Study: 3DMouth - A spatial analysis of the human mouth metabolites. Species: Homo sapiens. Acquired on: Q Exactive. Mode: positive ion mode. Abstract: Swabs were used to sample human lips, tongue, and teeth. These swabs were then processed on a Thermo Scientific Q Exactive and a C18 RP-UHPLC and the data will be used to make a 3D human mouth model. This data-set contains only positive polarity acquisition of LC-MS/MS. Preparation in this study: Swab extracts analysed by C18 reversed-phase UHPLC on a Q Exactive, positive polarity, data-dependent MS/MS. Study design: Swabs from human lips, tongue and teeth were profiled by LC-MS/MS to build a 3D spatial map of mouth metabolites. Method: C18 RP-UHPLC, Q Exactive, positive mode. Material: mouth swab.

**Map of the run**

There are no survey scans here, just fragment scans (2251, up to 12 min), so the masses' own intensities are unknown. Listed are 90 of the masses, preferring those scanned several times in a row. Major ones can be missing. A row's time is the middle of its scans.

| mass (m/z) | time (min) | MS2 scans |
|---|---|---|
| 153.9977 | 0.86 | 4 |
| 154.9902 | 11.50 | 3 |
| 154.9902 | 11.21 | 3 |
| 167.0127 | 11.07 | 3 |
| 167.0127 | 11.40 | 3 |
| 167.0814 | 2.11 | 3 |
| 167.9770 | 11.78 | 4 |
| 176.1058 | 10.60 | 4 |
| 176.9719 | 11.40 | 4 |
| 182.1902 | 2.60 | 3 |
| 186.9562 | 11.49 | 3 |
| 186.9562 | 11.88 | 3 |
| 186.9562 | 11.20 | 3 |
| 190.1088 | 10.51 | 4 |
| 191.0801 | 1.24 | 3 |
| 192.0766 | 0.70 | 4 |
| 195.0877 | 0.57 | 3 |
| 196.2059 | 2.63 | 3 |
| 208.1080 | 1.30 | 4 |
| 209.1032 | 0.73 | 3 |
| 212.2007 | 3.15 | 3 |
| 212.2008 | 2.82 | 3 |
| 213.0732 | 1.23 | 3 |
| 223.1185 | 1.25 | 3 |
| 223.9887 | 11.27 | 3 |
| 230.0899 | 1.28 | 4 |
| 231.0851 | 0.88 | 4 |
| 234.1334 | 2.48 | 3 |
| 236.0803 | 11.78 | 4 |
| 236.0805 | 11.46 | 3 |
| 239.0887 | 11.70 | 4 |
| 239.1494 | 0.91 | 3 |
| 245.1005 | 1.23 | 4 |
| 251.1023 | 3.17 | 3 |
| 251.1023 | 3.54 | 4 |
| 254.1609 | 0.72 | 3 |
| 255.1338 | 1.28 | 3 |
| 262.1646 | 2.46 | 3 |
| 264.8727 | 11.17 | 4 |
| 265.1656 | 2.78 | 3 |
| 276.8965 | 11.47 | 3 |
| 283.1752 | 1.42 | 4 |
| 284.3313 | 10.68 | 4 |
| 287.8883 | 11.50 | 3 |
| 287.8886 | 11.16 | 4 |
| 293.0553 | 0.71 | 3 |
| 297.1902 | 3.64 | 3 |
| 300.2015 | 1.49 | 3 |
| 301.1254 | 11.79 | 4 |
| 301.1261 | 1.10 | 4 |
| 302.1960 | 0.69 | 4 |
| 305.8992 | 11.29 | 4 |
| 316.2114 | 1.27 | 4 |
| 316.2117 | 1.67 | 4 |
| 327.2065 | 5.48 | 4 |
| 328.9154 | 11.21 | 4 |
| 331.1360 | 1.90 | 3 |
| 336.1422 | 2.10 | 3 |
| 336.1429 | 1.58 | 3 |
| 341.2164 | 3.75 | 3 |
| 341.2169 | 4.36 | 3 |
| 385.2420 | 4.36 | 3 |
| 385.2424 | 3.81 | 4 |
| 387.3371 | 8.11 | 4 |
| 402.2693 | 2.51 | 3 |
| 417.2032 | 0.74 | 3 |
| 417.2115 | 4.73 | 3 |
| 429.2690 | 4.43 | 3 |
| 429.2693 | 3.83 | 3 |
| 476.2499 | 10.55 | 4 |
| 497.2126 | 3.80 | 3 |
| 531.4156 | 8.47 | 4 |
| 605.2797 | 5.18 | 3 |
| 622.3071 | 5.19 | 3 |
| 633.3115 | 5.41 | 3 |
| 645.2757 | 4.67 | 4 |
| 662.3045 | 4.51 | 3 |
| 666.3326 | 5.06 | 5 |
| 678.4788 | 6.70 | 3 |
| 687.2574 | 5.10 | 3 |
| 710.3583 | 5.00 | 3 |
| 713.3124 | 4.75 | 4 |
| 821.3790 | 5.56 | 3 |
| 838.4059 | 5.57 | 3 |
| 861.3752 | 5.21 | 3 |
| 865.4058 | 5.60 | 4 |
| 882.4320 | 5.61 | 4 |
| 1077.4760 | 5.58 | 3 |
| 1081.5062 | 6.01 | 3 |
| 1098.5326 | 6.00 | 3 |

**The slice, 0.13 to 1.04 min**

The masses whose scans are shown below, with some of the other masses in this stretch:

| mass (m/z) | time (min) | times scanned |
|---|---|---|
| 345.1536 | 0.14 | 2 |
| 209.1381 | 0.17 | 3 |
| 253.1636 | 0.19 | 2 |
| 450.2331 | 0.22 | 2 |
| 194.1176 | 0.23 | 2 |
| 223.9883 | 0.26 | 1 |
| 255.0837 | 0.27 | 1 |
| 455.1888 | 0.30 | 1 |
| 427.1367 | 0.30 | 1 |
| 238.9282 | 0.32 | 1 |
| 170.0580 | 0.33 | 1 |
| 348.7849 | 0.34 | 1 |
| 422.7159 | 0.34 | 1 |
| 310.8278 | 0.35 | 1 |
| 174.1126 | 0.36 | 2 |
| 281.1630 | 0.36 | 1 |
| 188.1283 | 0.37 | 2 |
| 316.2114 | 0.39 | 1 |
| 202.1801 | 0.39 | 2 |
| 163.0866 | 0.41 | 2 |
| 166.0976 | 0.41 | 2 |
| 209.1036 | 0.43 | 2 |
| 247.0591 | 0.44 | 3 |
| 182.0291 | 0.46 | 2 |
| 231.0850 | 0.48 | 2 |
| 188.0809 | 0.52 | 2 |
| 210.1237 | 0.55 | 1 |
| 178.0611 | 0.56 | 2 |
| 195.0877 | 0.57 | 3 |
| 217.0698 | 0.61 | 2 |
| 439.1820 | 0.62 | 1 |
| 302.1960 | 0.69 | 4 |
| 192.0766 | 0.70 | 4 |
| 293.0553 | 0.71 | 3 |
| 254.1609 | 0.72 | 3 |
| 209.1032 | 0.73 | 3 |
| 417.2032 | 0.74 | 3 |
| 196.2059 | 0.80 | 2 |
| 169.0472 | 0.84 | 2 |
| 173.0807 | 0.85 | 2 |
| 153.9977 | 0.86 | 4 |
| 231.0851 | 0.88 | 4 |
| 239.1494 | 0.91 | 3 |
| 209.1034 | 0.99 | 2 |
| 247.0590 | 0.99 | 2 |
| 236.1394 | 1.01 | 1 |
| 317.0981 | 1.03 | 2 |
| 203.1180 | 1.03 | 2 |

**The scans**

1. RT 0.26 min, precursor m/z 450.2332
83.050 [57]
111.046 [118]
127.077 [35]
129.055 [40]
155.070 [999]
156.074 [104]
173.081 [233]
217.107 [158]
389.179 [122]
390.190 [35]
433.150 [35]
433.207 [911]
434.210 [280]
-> Likely 1,4,7,14,17,20-hexaoxacyclohexacosane-8,13,21,26-tetrone, O=C1CCCCC(=O)OCCOCCOC(=O)CCCCC(=O)OCCOCCO1 (C20H32O10, [M+NH4]+). Estimated probability 0.74. Likely class: Carboxylic acids and derivatives.
Annotated peaks:
83.050 C5H7O+
111.046 C6H7O2+
173.081 C8H13O4+
217.107 C10H17O5+
389.179 C18H29O9+ (loss of C2H7NO)
433.207 C20H33O10+ (loss of NH3)
Structure candidates for C20H32O10 [M+NH4]+, most likely first:
1,4,7,14,17,20-hexaoxacyclohexacosane-8,13,21,26-tetrone, O=C1CCCCC(=O)OCCOCCOC(=O)CCCCC(=O)OCCOCCO1 74%
none of these 26%

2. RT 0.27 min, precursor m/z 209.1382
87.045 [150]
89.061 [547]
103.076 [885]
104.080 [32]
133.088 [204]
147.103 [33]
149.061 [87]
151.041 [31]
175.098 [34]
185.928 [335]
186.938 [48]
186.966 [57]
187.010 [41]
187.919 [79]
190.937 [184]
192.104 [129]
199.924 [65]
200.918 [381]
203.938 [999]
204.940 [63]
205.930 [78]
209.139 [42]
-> Composition C9H21O5+; not identified further. Much of the strong signal is not assigned to this ion.

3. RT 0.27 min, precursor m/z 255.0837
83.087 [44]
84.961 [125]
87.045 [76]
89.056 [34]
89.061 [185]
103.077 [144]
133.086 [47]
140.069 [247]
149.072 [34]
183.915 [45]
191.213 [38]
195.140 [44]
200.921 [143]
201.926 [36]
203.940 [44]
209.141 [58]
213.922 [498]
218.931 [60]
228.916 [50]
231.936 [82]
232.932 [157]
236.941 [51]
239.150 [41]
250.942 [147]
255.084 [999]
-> Best ion formula, uncertain: C10H16NaO6+. Another ion of the same compound would help confirm this.

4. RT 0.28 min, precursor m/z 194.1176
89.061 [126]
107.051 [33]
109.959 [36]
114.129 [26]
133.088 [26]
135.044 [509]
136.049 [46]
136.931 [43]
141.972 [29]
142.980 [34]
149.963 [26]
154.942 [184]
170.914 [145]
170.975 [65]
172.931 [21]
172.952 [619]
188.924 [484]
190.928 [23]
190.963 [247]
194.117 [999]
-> Composition C11H16NO2+; not identified further. A better scan would help confirm this.

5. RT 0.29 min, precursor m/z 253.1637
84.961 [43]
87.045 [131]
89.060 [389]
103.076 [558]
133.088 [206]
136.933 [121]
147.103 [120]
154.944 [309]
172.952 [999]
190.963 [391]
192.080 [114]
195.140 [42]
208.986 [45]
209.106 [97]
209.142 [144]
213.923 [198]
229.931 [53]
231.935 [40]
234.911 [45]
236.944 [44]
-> Best ion formula, uncertain: C11H25O6+. Much of the strong signal is not assigned to this ion.

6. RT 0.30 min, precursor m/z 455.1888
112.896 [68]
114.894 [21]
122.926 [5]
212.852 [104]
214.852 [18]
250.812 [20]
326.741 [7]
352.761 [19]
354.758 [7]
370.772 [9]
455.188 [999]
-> Composition C20H32NaO10+; not identified further. Another ion of the same compound would help confirm this.

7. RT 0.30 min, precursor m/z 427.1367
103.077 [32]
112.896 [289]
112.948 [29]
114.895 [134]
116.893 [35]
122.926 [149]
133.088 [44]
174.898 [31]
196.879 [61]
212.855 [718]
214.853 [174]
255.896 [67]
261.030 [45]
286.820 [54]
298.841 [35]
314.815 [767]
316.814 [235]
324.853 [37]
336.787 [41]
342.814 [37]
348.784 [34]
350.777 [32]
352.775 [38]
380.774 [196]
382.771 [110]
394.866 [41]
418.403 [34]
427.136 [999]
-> Composition C18H28KO9+; not identified further. Another ion of the same compound would help confirm this. Much of the strong signal is not assigned to this ion.

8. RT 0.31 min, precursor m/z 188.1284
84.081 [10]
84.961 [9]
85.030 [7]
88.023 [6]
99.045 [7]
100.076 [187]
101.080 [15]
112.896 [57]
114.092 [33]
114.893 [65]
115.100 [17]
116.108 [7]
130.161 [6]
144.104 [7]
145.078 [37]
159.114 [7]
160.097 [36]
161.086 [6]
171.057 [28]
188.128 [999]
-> Best ion formula, uncertain: C9H18NO3+. Estimated probability 0.75.
Annotated peaks:
84.081 C5H10N+
100.076 C5H10NO+ (loss of C4H8O2)
114.092 C6H12NO+ (loss of C3H6O2)
160.097 C7H14NO3+ (loss of C2H4)
188.128 C9H18NO3+ (precursor)

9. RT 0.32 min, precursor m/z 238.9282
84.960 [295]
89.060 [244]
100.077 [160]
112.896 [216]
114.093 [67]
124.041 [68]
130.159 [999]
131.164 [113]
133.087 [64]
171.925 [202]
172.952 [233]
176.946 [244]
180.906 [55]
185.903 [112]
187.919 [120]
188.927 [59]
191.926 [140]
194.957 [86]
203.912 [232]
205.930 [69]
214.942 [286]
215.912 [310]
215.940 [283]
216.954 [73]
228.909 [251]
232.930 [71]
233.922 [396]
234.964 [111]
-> No formula scored well. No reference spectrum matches.

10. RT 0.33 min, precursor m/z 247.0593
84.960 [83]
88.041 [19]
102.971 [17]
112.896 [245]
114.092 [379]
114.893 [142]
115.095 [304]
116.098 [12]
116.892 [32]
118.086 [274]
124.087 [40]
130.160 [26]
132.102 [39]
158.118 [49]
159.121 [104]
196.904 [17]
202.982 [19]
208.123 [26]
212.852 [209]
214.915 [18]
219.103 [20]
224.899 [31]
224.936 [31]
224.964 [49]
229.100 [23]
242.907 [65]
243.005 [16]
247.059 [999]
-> Low-mass fragments fit 118.086 C5H12NO2+, 88.041 C3H6NO2+. No formula scored well. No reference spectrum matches.

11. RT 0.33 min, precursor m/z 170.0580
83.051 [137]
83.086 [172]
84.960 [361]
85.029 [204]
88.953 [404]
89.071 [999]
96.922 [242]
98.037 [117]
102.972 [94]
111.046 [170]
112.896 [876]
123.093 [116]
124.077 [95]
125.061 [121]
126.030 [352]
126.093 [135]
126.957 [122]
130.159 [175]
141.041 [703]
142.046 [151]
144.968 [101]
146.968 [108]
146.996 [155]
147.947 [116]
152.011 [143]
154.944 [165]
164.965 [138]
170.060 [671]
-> Best ion formula, uncertain: C9H9NNaO+. Another ion of the same compound would help confirm this.

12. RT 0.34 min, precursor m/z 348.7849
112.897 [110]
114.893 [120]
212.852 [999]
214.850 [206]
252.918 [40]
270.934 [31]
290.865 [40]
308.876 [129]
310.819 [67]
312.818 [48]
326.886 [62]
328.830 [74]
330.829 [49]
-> Reads as inorganic or metal-containing ion. Estimated probability 0.80.

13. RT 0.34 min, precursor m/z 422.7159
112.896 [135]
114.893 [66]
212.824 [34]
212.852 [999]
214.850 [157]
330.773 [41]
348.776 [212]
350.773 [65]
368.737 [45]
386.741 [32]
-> Reads as inorganic or metal-containing ion. Estimated probability 0.80.

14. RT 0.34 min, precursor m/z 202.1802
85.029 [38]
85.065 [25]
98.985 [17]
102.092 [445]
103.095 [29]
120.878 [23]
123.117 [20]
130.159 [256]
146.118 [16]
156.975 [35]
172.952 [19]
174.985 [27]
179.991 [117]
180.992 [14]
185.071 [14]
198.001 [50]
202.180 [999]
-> [M+H]+ of C11H23NO2; a weak lead is 4-Hydroxy-1-(2-hydroxyethyl)-2,2,6,6-tetramethylpiperidine, CC1(C)CC(O)CC(C)(C)N1CCO or something close to it. Estimated probability 0.56.
Annotated peaks:
85.029 C4H5O2+
85.065 C5H9O+
102.092 C5H12NO+
123.117 C9H15+
130.159 C8H20N+ (loss of C3H4O2)
202.180 C11H24NO2+ (precursor)
Structure candidates for C11H23NO2 [M+H]+, most likely first:
4-Hydroxy-1-(2-hydroxyethyl)-2,2,6,6-tetramethylpiperidine, CC1(C)CC(O)CC(C)(C)N1CCO 27%
none of these 73%

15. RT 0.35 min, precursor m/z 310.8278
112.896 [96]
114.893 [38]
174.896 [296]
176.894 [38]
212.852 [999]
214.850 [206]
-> Reads as inorganic or metal-containing ion. A better scan would help confirm this. Estimated probability 0.78.

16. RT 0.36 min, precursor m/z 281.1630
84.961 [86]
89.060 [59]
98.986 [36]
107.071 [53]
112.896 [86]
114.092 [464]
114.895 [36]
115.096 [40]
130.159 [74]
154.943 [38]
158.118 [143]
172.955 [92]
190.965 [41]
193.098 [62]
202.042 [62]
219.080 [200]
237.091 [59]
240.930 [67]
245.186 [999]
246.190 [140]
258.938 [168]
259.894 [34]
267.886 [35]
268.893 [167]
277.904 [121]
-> Losses from the precursor: HCl to 245.186. Low-mass fragments fit 130.159 C8H20N+, 107.071 C4H11O3+, 89.060 C4H9O2+. No formula scored well. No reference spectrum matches.

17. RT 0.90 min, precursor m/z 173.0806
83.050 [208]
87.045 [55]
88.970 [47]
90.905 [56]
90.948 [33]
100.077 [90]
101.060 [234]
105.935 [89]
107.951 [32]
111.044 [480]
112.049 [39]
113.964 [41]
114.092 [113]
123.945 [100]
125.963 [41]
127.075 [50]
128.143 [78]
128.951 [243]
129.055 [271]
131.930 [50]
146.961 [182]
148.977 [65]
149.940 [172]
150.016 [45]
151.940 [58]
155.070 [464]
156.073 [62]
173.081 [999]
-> Composition C8H13O4+; not identified further. Possibly formed in the source. Estimated probability 0.99.
Annotated peaks:
83.050 C5H7O+ (loss of C3H6O3)
87.045 C4H7O2+ (loss of C4H6O2)
101.060 C5H9O2+ (loss of C3H4O2)
111.044 C6H7O2+ (loss of C2H6O2)
127.075 C7H11O2+ (loss of CH2O2)
129.055 C6H9O3+ (loss of C2H4O)
173.081 C8H13O4+ (precursor)

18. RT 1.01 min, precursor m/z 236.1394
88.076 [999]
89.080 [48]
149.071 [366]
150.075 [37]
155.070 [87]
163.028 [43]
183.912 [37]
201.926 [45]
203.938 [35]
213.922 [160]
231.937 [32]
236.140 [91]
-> C12H18N3O2+; most likely C12H17N3O2 as [M+H]+. No structure assigned. Estimated probability 0.96.
Annotated peaks:
88.076 C4H10NO+
149.071 C8H9N2O+ (loss of C4H9NO)
236.140 C12H18N3O2+ (precursor)
Structure candidates for C12H17N3O2 [M+H]+, most likely first:
N-(3-amino-4-methylphenyl)morpholine-4-carboxamide, Cc1ccc(NC(=O)N2CCOCC2)cc1N 23%
N-(5-amino-2-methylphenyl)morpholine-4-carboxamide, Cc1ccc(N)cc1NC(=O)N1CCOCC1 5%
none of these 72%

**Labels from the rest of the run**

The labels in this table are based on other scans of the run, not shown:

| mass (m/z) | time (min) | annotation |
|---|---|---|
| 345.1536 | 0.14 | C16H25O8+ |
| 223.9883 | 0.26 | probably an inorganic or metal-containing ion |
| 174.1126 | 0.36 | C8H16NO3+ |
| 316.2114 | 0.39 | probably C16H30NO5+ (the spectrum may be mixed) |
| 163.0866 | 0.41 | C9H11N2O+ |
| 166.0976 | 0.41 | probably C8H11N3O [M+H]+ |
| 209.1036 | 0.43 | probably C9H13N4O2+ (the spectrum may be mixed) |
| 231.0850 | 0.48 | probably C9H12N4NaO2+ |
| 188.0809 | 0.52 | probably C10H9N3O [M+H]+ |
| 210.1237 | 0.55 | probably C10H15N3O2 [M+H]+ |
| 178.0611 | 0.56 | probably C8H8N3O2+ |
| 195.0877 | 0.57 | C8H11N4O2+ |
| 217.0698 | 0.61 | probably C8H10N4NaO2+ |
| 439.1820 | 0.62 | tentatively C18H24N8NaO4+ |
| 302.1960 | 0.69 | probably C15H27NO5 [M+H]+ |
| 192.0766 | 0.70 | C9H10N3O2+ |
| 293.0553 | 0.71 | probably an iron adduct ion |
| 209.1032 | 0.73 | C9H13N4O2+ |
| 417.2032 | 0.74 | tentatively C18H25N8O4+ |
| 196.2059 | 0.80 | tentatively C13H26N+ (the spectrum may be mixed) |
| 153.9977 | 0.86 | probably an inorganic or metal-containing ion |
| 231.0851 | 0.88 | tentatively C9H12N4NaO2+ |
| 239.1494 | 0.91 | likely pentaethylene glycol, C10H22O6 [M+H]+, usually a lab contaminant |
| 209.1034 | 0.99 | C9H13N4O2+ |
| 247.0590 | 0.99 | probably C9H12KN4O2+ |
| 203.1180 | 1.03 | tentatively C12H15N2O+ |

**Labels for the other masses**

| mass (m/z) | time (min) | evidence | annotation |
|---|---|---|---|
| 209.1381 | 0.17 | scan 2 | probably C9H21O5+ (the spectrum may be mixed) |
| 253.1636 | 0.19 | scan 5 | tentatively C11H25O6+ (the spectrum may be mixed) |
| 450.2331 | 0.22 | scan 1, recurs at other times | likely 1,4,7,14,17,20-hexaoxacyclohexacosane-8,13,21,26-tetrone, C20H32O10 [M+NH4]+, usually a lab contaminant (perhaps background, or a peak's tail) |
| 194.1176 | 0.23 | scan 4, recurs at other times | probably C11H16NO2+ (perhaps background, or a peak's tail) |
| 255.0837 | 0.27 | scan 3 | tentatively C10H16NaO6+ |
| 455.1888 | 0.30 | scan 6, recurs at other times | probably C20H32NaO10+ (perhaps background, or a peak's tail) |
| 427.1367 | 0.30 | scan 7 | probably C18H28KO9+ (the spectrum may be mixed) |
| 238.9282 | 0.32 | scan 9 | unlabelled |
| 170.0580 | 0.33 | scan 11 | tentatively C9H9NNaO+ |
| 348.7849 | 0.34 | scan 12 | probably an inorganic or metal-containing ion |
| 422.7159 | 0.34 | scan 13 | probably an inorganic or metal-containing ion |
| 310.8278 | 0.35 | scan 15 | probably an inorganic or metal-containing ion |
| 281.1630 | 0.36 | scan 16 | unlabelled |
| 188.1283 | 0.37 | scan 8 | tentatively C9H18NO3+ |
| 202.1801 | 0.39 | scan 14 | tentatively 4-Hydroxy-1-(2-hydroxyethyl)-2,2,6,6-tetramethylpiperidine or an isomer, C11H23NO2 [M+H]+, usually a lab contaminant |
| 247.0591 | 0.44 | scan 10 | unlabelled |
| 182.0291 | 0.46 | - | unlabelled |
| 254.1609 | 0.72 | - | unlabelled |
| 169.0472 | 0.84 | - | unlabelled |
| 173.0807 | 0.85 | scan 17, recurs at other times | C8H13O4+ (perhaps background, or a peak's tail) |
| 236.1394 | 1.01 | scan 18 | probably C12H17N3O2 [M+H]+ |
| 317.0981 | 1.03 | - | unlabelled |